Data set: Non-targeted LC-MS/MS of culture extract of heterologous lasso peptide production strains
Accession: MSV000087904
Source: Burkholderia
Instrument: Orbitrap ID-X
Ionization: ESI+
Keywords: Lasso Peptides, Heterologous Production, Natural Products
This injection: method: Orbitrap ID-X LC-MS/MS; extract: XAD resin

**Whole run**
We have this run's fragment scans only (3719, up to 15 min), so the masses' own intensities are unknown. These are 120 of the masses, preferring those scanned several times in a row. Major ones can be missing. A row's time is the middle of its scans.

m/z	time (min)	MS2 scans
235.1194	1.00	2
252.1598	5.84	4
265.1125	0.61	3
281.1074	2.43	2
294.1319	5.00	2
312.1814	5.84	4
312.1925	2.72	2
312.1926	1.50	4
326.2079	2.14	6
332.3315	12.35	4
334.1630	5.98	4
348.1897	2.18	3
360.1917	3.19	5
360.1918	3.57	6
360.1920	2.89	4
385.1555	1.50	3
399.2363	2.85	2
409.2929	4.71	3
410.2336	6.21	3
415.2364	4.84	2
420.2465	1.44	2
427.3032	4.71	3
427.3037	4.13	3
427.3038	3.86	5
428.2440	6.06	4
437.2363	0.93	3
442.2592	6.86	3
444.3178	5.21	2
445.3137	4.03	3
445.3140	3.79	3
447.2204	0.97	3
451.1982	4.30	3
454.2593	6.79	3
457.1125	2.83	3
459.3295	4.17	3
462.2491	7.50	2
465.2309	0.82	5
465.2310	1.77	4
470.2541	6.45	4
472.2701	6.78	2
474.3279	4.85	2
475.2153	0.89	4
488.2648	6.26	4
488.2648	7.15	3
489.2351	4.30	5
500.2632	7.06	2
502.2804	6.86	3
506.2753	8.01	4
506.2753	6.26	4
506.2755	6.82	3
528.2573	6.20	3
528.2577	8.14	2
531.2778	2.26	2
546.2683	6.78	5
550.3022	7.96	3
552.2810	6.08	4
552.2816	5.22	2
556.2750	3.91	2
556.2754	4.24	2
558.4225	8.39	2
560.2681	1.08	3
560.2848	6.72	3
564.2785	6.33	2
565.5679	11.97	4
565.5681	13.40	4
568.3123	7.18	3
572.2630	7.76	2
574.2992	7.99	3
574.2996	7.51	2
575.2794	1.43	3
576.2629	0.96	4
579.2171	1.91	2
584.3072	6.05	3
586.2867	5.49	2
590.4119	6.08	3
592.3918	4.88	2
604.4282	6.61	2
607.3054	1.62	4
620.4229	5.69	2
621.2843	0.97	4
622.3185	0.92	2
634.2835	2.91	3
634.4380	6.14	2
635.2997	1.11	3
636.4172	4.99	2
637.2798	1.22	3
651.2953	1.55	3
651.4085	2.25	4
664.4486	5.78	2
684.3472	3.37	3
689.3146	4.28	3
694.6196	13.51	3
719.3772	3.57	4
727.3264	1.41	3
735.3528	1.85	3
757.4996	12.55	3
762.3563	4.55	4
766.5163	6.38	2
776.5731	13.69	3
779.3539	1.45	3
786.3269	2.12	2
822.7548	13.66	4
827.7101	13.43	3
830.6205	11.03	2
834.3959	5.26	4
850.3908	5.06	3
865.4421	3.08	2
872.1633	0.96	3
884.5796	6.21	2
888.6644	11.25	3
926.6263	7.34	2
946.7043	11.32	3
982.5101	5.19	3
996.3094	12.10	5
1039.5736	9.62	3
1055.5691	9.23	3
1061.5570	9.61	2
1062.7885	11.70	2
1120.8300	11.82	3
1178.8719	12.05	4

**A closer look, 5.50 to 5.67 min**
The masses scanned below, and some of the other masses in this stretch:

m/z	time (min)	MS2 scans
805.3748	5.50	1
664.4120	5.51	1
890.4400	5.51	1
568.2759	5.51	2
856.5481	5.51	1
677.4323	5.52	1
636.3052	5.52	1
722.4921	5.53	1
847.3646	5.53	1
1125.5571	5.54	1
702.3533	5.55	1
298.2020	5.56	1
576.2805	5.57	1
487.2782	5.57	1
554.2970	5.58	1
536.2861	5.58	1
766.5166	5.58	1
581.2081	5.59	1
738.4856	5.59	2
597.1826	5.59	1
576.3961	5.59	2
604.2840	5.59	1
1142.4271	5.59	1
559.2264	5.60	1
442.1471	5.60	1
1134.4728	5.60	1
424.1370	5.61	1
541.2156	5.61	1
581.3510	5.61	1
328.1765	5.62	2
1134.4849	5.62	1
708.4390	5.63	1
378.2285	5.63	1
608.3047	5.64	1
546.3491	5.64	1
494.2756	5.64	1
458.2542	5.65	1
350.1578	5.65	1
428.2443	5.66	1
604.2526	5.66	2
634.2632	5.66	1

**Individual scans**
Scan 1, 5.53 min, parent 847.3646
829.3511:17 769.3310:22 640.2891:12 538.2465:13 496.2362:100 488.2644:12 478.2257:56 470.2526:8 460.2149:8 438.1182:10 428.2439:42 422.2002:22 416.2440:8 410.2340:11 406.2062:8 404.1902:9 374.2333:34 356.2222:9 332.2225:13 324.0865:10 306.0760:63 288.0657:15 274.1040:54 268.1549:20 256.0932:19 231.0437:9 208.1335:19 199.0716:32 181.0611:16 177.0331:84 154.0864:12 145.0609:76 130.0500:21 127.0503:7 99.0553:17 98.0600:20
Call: Neutral losses: H2O to 829.3511. Fragments with one fitting formula: 154.0864 C8H12NO2+, 145.0609 C5H9N2O3+, 130.0500 C5H8NO3+, 127.0503 C5H7N2O2+, 99.0553 C4H7N2O+, 98.0600 C5H8NO+. Formula: undetermined. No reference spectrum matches.

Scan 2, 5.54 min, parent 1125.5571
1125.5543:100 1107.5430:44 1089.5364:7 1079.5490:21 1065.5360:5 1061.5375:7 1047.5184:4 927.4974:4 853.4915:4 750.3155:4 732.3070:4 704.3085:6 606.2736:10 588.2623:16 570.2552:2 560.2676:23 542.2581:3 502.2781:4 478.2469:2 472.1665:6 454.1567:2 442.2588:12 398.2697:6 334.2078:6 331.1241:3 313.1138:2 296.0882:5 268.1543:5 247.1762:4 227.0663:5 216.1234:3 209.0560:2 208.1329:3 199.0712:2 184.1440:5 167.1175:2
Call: Neutral losses: H2O to 1107.5430, 2 H2O to 1089.5364, CH2O2 to 1079.5490, CH2O2 + H2O to 1061.5375. Formula: undetermined. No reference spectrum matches.

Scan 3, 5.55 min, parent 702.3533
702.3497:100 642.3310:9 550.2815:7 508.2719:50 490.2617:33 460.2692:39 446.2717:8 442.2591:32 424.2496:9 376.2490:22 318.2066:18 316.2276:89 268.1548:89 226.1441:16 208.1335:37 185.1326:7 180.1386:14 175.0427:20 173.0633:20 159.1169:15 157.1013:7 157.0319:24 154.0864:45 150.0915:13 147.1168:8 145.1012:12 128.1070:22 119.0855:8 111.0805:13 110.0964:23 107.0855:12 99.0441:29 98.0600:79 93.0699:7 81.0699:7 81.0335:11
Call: Neutral losses: C2H4O2 to 642.3310. Tentative formulas, best first: C41H47F3N3O4+, score 0.84. If right, neutral C41H46F3N3O4, [M+H]+. Assuming C41H47F3N3O4+: fragments: 642.3310 C39H43F3N3O2+, 424.2496 C26H34NO4+, 376.2490 C22H34NO4+, 268.1548 C14H22NO4+, 185.1326 C14H17+, 159.1169 C12H15+, 157.1013 C12H13+, 154.0864 C8H12NO2+, 150.0915 C9H12NO+, 147.1168 C11H15+, 145.1012 C11H13+, 128.1070 C7H14NO+, 119.0855 C9H11+, 111.0805 C7H11O+, 110.0964 C7H12N+, 107.0855 C8H11+, 99.0441 C5H7O2+, 98.0600 C5H8NO+, 93.0699 C7H9+, 81.0699 C6H9+, 81.0335 C5H5O+. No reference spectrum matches.

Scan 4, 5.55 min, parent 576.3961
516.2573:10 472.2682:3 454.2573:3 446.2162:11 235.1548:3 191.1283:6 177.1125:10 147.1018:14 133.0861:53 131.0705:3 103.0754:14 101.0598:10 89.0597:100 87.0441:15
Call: Ion C26H58NO12+, likely [M+NH4]+ of C26H54O12; structure open. Confidence 0.94. Likely class: Organooxygen compounds.
Annotated peaks:
  191.1283: C9H19O4+
  177.1125: C8H17O4+
  147.1018: C7H15O3+
  103.0754: C5H11O2+
  101.0598: C5H9O2+
  89.0597: C4H9O2+
  87.0441: C4H7O2+
Ranked candidates for C26H54O12 [M+NH4]+:
  COCCOCCOCCOCCOCCOCCOCCOCCOCCOCCOCCOC(C)C, p=21%
  CCCOCCOCCOCCOCCOCCOCCOCCOCCOCCOCCOCCOC, p=9%
  CCCOCCOCCOCCOCC(COCCOCCOCCOC)OCCOCCOCCOC, p=4%
  other, p=66%

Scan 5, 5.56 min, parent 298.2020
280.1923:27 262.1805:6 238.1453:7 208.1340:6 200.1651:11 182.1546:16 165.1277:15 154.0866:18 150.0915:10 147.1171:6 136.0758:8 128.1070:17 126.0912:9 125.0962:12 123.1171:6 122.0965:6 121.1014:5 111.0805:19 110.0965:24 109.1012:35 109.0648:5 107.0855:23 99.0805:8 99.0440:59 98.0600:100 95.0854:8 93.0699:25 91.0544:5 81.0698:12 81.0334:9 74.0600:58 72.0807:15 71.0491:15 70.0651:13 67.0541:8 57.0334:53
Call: Ion C16H28NO4+, likely [M+H]+ of C16H27NO4; structure open. Confidence 0.88.
Annotated peaks:
  262.1805: C16H24NO2+ (loss of 2 H2O)
  208.1340: C12H18NO2+ (loss of C4H10O2)
  200.1651: C11H22NO2+ (loss of C5H6O2)
  182.1546: C11H20NO+
  165.1277: C11H17O+
  154.0866: C8H12NO2+
  150.0915: C9H12NO+
  147.1171: C11H15+
  136.0758: C8H10NO+
  128.1070: C7H14NO+
  126.0912: C7H12NO+
  125.0962: C8H13O+
  123.1171: C9H15+
  122.0965: C8H12N+
  121.1014: C9H13+
  111.0805: C7H11O+
  110.0965: C7H12N+
  109.1012: C8H13+
  109.0648: C7H9O+
  107.0855: C8H11+
  99.0805: C6H11O+
  99.0440: C5H7O2+
  98.0600: C5H8NO+
  95.0854: C7H11+
  93.0699: C7H9+
  91.0544: C7H7+
  81.0698: C6H9+
  81.0334: C5H5O+
  74.0600: C3H8NO+
  72.0807: C4H10N+
  71.0491: C4H7O+
  70.0651: C4H8N+
  67.0541: C5H7+
  57.0334: C3H5O+

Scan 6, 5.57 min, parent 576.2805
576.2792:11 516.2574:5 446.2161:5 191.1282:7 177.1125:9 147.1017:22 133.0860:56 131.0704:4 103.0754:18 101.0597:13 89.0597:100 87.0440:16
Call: Ion C28H43NNaO10+, likely [M+Na]+ of C28H43NO10; structure open. A better scan would help confirm this. Confidence 0.81.
Annotated peaks:
  576.2792: C28H43NNaO10+ (precursor)
  516.2574: C26H39NNaO8+ (loss of C2H4O2)
  191.1282: C9H19O4+
  177.1125: C8H17O4+
  147.1017: C7H15O3+
  103.0754: C5H11O2+
  101.0597: C5H9O2+
  89.0597: C4H9O2+
  87.0440: C4H7O2+

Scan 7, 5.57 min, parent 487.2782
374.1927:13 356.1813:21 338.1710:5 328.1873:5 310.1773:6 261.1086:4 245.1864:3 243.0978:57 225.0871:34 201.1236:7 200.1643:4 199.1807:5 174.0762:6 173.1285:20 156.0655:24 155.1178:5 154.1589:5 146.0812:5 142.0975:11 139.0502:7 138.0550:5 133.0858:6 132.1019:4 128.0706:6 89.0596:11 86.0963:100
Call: Fragments with one fitting formula: 173.1285 C8H17N2O2+, 156.0655 C7H10NO3+, 155.1178 C8H15N2O+, 146.0812 C6H12NO3+, 142.0975 C6H12N3O+, 139.0502 C6H7N2O2+, 128.0706 C6H10NO2+, 89.0596 C4H9O2+, 86.0963 C5H12N+. Formula: undetermined. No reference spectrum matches.

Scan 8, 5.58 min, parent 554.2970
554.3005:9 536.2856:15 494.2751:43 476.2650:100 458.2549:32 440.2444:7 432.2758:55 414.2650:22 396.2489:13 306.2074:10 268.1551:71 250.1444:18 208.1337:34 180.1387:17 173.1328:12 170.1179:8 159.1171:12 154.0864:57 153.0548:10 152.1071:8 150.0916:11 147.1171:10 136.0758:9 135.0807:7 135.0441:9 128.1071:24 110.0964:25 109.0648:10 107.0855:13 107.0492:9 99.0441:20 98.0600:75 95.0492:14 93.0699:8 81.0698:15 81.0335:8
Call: Elutes with scan 6, and the two masses fit one molecule, C28H43NO10, as [M+Na]+ there and [M+H]+ here. The ion is then C28H44NO10+.
Annotated peaks:
  554.3005: C28H44NO10+ (precursor)
  536.2856: C28H42NO9+ (loss of H2O)
  494.2751: C26H40NO8+ (loss of C2H4O2)
  476.2650: C26H38NO7+ (loss of C2H6O3)
  458.2549: C26H36NO6+
  440.2444: C26H34NO5+
  432.2758: C25H38NO5+
  414.2650: C25H36NO4+
  306.2074: C18H28NO3+
  268.1551: C14H22NO4+
  250.1444: C14H20NO3+
  208.1337: C12H18NO2+
  180.1387: C11H18NO+
  173.1328: C13H17+
  170.1179: C9H16NO2+
  159.1171: C12H15+
  154.0864: C8H12NO2+
  153.0548: C8H9O3+
  152.1071: C9H14NO+
  150.0916: C9H12NO+
  147.1171: C11H15+
  136.0758: C8H10NO+
  135.0807: C9H11O+
  135.0441: C8H7O2+
  128.1071: C7H14NO+
  110.0964: C7H12N+
  109.0648: C7H9O+
  107.0855: C8H11+
  107.0492: C7H7O+
  99.0441: C5H7O2+
  98.0600: C5H8NO+
  95.0492: C6H7O+
  93.0699: C7H9+
  81.0698: C6H9+
  81.0335: C5H5O+

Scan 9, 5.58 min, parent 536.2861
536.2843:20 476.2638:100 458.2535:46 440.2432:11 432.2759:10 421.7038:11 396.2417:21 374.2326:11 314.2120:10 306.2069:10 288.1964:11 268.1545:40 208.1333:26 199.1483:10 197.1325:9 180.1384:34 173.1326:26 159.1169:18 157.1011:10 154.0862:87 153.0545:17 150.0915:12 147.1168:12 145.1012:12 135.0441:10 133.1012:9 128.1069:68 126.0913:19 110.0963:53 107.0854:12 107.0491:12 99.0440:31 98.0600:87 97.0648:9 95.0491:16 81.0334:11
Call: [M+H]+ of C28H41NO9; a weak lead is Thailanstatin A, CC(=O)OC(C)C=CC(=O)NC1CC(C)C(CC=C(C)C=CC2OC(CC(=O)O)CC3(CO3)C2O)OC1C or something close to it. Confidence 0.51.
Annotated peaks:
  536.2843: C28H42NO9+ (precursor)
  476.2638: C26H38NO7+ (loss of C2H4O2)
  458.2535: C26H36NO6+ (loss of C2H6O3)
  440.2432: C26H34NO5+
  432.2759: C25H38NO5+
  374.2326: C22H32NO4+
  314.2120: C20H28NO2+
  306.2069: C18H28NO3+
  288.1964: C18H26NO2+
  268.1545: C14H22NO4+
  208.1333: C12H18NO2+
  199.1483: C15H19+
  197.1325: C15H17+
  180.1384: C11H18NO+
  173.1326: C13H17+
  159.1169: C12H15+
  157.1011: C12H13+
  154.0862: C8H12NO2+
  153.0545: C8H9O3+
  150.0915: C9H12NO+
  147.1168: C11H15+
  145.1012: C11H13+
  135.0441: C8H7O2+
  128.1069: C7H14NO+
  126.0913: C7H12NO+
  110.0963: C7H12N+
  107.0854: C8H11+
  107.0491: C7H7O+
  99.0440: C5H7O2+
  98.0600: C5H8NO+
  97.0648: C6H9O+
  95.0491: C6H7O+
  81.0334: C5H5O+
Ranked candidates for C28H41NO9 [M+H]+:
  Thailanstatin A, CC(=O)OC(C)C=CC(=O)NC1CC(C)C(CC=C(C)C=CC2OC(CC(=O)O)CC3(CO3)C2O)OC1C, p=21%
  other, p=79%

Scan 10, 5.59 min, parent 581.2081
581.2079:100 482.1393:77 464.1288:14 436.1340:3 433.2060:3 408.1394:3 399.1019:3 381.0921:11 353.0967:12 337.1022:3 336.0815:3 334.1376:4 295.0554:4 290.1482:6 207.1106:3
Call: Ion formula probably C24H38N4NaO7S2+. Confidence 0.51.
Annotated peaks:
  581.2079: C24H38N4NaO7S2+ (precursor)
  482.1393: C19H29N3NaO6S2+ (loss of C5H9NO)
  464.1288: C19H27N3NaO5S2+
  381.0921: C15H22N2NaO4S2+
  290.1482: C13H21N3NaO3+

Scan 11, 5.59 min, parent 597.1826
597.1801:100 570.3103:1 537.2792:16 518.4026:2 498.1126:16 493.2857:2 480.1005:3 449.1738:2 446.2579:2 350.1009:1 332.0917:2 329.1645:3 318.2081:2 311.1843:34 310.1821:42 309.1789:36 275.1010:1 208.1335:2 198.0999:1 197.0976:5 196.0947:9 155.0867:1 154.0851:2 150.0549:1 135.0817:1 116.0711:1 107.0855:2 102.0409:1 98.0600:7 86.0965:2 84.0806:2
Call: Ion C24H38KN4O7S2+, likely [M+K]+ of C24H38N4O7S2; structure open. Another ion of the same compound would help confirm this. Confidence 0.74.
Annotated peaks:
  597.1801: C24H38KN4O7S2+ (precursor)
  498.1126: C19H29KN3O6S2+ (loss of C5H9NO)
  480.1005: C19H27KN3O5S2+
  309.1789: C12H29N4OS2+
  208.1335: C12H18NO2+
  197.0976: C9H15N3S+•
  196.0947: C6H18N3S2+
  98.0600: C5H8NO+
  86.0965: C5H12N+
  84.0806: C5H10N+

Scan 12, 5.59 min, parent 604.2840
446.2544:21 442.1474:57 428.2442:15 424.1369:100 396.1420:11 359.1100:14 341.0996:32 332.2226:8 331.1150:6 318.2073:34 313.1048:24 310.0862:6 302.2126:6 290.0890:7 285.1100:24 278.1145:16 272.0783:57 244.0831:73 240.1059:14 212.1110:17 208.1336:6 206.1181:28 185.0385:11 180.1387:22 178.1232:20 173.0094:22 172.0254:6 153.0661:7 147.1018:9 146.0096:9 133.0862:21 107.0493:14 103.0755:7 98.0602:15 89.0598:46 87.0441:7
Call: Fragments with one fitting formula: 153.0661 C7H9N2O2+, 147.1018 C7H15O3+, 107.0493 C7H7O+, 103.0755 C5H11O2+, 98.0602 C5H8NO+, 89.0598 C4H9O2+, 87.0441 C4H7O2+. Formula: undetermined. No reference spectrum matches.

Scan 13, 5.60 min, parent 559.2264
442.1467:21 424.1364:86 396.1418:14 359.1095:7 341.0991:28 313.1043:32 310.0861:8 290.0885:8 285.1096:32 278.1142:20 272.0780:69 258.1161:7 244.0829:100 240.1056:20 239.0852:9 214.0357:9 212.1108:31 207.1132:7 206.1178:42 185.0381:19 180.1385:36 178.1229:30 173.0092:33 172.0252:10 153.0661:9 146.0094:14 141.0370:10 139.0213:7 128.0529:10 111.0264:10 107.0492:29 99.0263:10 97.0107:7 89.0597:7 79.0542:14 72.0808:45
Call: Comes out with scan 11, and together they fit one molecule, C24H38N4O7S2, as [M+K]+ there and [M+H]+ here. That would make the ion C24H39N4O7S2+.
Annotated peaks:
  442.1467: C19H28N3O5S2+
  424.1364: C19H26N3O4S2+
  396.1418: C18H26N3O3S2+
  359.1095: C15H23N2O4S2+
  341.0991: C15H21N2O3S2+
  310.0861: C13H16N3O4S+
  290.0885: C12H20NO3S2+
  285.1096: C13H21N2OS2+
  278.1142: C13H16N3O4+
  272.0780: C12H18NO2S2+
  258.1161: C12H20NO3S+
  244.0829: C11H18NOS2+
  240.1056: C12H18NO2S+
  212.1108: C11H18NOS+
  207.1132: C11H15N2O2+
  206.1178: C12H16NO2+
  180.1385: C11H18NO+
  178.1229: C11H16NO+
  173.0092: C7H9OS2+
  172.0252: C7H10NS2+
  153.0661: C7H9N2O2+
  141.0370: C7H9OS+
  139.0213: C7H7OS+
  128.0529: C6H10NS+
  111.0264: C6H7S+
  107.0492: C7H7O+
  99.0263: C5H7S+
  97.0107: C5H5S+
  79.0542: C6H7+
  72.0808: C4H10N+

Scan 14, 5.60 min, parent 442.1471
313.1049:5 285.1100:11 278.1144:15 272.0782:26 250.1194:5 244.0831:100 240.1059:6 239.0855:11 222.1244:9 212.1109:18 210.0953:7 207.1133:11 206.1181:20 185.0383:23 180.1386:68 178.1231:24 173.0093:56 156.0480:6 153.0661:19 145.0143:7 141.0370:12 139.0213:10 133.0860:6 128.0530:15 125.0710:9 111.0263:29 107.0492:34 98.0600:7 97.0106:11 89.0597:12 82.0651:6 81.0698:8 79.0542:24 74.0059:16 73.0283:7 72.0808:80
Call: Ion C19H28N3O5S2+, likely [M+H]+ of C19H27N3O5S2; structure open. Confidence 0.88.
Annotated peaks:
  313.1049: C14H21N2O2S2+
  285.1100: C13H21N2OS2+
  278.1144: C13H16N3O4+
  272.0782: C12H18NO2S2+
  250.1194: C12H16N3O3+
  244.0831: C11H18NOS2+
  240.1059: C12H18NO2S+
  222.1244: C11H16N3O2+
  212.1109: C11H18NOS+
  210.0953: C11H16NOS+
  207.1133: C11H15N2O2+
  206.1181: C12H16NO2+
  180.1386: C11H18NO+
  178.1231: C11H16NO+
  173.0093: C7H9OS2+
  156.0480: C7H10NOS+
  153.0661: C7H9N2O2+
  145.0143: C6H9S2+
  141.0370: C7H9OS+
  139.0213: C7H7OS+
  128.0530: C6H10NS+
  125.0710: C6H9N2O+
  111.0263: C6H7S+
  107.0492: C7H7O+
  98.0600: C5H8NO+
  97.0106: C5H5S+
  82.0651: C5H8N+
  81.0698: C6H9+
  79.0542: C6H7+
  74.0059: C2H4NS+
  73.0283: C3H5O2+
  72.0808: C4H10N+

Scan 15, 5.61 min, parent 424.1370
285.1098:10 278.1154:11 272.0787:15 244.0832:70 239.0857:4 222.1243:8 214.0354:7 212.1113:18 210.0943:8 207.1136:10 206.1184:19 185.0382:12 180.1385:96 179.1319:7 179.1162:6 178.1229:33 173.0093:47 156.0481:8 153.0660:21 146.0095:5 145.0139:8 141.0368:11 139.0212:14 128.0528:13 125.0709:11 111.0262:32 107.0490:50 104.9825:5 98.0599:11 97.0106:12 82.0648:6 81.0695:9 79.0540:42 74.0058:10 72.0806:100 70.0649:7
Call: Elutes with scan 14, and together they fit one molecule, C19H27N3O5S2, as [M+H]+ there and [M+H-H2O]+ here. The ion is then C19H26N3O4S2+.
Annotated peaks:
  285.1098: C13H21N2OS2+
  278.1154: C16H22S2+•
  272.0787: C12H18NO2S2+
  244.0832: C11H18NOS2+
  239.0857: C11H15N2O2S+
  222.1243: C11H16N3O2+
  214.0354: C9H12NOS2+
  212.1113: C11H18NOS+
  210.0943: C11H16NOS+
  207.1136: C11H15N2O2+
  206.1184: C12H16NO2+
  180.1385: C11H18NO+
  178.1229: C11H16NO+
  173.0093: C7H9OS2+
  156.0481: C7H10NOS+
  153.0660: C7H9N2O2+
  146.0095: C5H8NS2+
  145.0139: C6H9S2+
  141.0368: C7H9OS+
  139.0212: C7H7OS+
  128.0528: C6H10NS+
  125.0709: C6H9N2O+
  111.0262: C6H7S+
  107.0490: C7H7O+
  104.9825: C3H5S2+
  98.0599: C5H8NO+
  97.0106: C5H5S+
  82.0648: C5H8N+
  81.0695: C6H9+
  79.0540: C6H7+
  74.0058: C2H4NS+
  72.0806: C4H10N+
  70.0649: C4H8N+

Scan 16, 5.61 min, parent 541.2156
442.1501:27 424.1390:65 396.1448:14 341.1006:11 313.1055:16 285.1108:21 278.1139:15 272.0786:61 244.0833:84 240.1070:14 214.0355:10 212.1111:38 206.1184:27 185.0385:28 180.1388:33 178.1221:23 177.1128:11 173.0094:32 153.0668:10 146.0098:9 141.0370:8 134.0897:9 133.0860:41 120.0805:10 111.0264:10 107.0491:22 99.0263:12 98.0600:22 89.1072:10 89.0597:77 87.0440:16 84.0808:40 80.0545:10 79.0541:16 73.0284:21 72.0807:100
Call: [M+H]+ of C24H36N4O6S2; a weak lead is Romidepsin, CC=C1NC(=O)C2CSSCCC=CC(CC(=O)NC(C(C)C)C(=O)N2)OC(=O)C(C(C)C)NC1=O or something close to it. Confidence 0.62.
Annotated peaks:
  396.1448: C23H26NOS2+
  278.1139: C13H16N3O4+
  244.0833: C11H18NOS2+
  212.1111: C11H18NOS+
  206.1184: C12H16NO2+
  180.1388: C11H18NO+
  178.1221: C11H16NO+
  173.0094: C7H9OS2+
  153.0668: C7H9N2O2+
  146.0098: C5H8NS2+
  141.0370: C7H9OS+
  120.0805: C8H10N+
  111.0264: C6H7S+
  107.0491: C7H7O+
  99.0263: C5H7S+
  98.0600: C5H8NO+
  89.1072: C4H13N2+
  87.0440: C4H7O2+
  84.0808: C5H10N+
  79.0541: C6H7+
  73.0284: C3H5O2+
  72.0807: C4H10N+

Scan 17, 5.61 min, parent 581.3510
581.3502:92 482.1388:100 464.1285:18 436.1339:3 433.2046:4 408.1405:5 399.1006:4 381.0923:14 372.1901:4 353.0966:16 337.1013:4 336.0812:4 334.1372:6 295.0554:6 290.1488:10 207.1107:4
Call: Comes out with scan 4, and together they fit one molecule, C26H54O12, as [M+NH4]+ there and [M+Na]+ here. That would make the ion C26H54NaO12+.

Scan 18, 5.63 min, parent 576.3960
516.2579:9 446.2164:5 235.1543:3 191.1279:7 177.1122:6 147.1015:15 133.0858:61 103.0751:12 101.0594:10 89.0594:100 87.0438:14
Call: Ion C26H58NO12+, likely [M+NH4]+ of C26H54O12; structure open. Confidence 0.96. Likely class: Organooxygen compounds.
Annotated peaks:
  191.1279: C9H19O4+
  177.1122: C8H17O4+
  147.1015: C7H15O3+
  103.0751: C5H11O2+
  101.0594: C5H9O2+
  89.0594: C4H9O2+
  87.0438: C4H7O2+
Ranked candidates for C26H54O12 [M+NH4]+:
  COCCOCCOCCOCCOCCOCCOCCOCCOCCOCCOCCOC(C)C, p=21%
  CCCOCCOCCOCCOCCOCCOCCOCCOCCOCCOCCOCCOC, p=9%
  CCCOCCOCCOCCOCC(COCCOCCOCCOC)OCCOCCOCCOC, p=4%
  other, p=66%

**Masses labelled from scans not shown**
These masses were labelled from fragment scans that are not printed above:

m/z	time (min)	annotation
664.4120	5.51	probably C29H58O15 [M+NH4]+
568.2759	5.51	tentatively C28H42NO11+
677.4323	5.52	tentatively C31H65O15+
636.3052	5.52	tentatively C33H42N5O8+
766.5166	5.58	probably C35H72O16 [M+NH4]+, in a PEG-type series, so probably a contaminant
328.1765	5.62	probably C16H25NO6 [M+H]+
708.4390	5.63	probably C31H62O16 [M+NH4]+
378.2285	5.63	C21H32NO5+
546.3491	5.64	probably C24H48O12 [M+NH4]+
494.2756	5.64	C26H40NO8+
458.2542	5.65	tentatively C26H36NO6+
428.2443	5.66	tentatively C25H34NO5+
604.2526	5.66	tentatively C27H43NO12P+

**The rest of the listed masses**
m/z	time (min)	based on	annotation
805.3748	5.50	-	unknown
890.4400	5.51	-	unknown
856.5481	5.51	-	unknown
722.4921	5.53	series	likely an ethoxylated polymer, in a series with steps of C2H4O
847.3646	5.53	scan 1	unknown
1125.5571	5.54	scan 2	unknown
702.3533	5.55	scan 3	unknown
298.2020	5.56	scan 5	probably C16H27NO4 [M+H]+
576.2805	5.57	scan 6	probably C28H43NO10 [M+Na]+
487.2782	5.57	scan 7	unknown
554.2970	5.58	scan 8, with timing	probably [M+H]+ of the molecule that gives 576.2805 (C28H43NO10)
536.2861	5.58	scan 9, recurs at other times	tentatively Thailanstatin A or an isomer, C28H41NO9 [M+H]+ (perhaps background, or a peak's tail)
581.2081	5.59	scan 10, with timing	probably [M+Na]+ of the molecule that gives 559.2264 (C24H38N4O7S2)
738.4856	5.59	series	likely an ethoxylated polymer, in a series with steps of C2H4O
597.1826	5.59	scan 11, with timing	probably [M+K]+ of the molecule that gives 559.2264 (C24H38N4O7S2)
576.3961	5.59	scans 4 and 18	probably C26H54O12 [M+NH4]+, in a PEG-type series, so probably a contaminant
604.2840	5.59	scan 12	unknown
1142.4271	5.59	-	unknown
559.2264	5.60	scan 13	probably C24H38N4O7S2 [M+H]+
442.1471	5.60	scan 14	probably C19H27N3O5S2 [M+H]+
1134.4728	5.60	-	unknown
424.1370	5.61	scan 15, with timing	probably [M+H-H2O]+ of the molecule that gives 442.1471 (C19H27N3O5S2)
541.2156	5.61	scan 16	tentatively Romidepsin or an isomer, C24H36N4O6S2 [M+H]+
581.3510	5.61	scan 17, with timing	probably [M+Na]+ of the molecule that gives 576.3961 (C26H54O12), in a PEG-type series, so probably a contaminant
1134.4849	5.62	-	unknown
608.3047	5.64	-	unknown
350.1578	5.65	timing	probably [M+Na]+ of the molecule that gives 328.1765 (C16H25NO6)
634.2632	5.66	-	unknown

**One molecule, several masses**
- At 5.57 min, 2 masses probably come from one molecule, C28H43NO10: 576.2805 [M+Na]+ and 554.2970 [M+H]+.
- At 5.59 min, 2 masses probably come from one molecule, C26H54O12, in a PEG-type series, so probably a contaminant: 576.3961 [M+NH4]+ and 581.3510 [M+Na]+.
- At 5.60 min, 3 masses probably come from one molecule, C24H38N4O7S2: 559.2264 [M+H]+, 581.2081 [M+Na]+ and 597.1826 [M+K]+.
- At 5.60 min, 2 masses probably come from one molecule, C19H27N3O5S2: 442.1471 [M+H]+ and 424.1370 [M+H-H2O]+.
- At 5.62 min, 2 masses probably come from one molecule, C16H25NO6: 328.1765 [M+H]+ and 350.1578 [M+Na]+.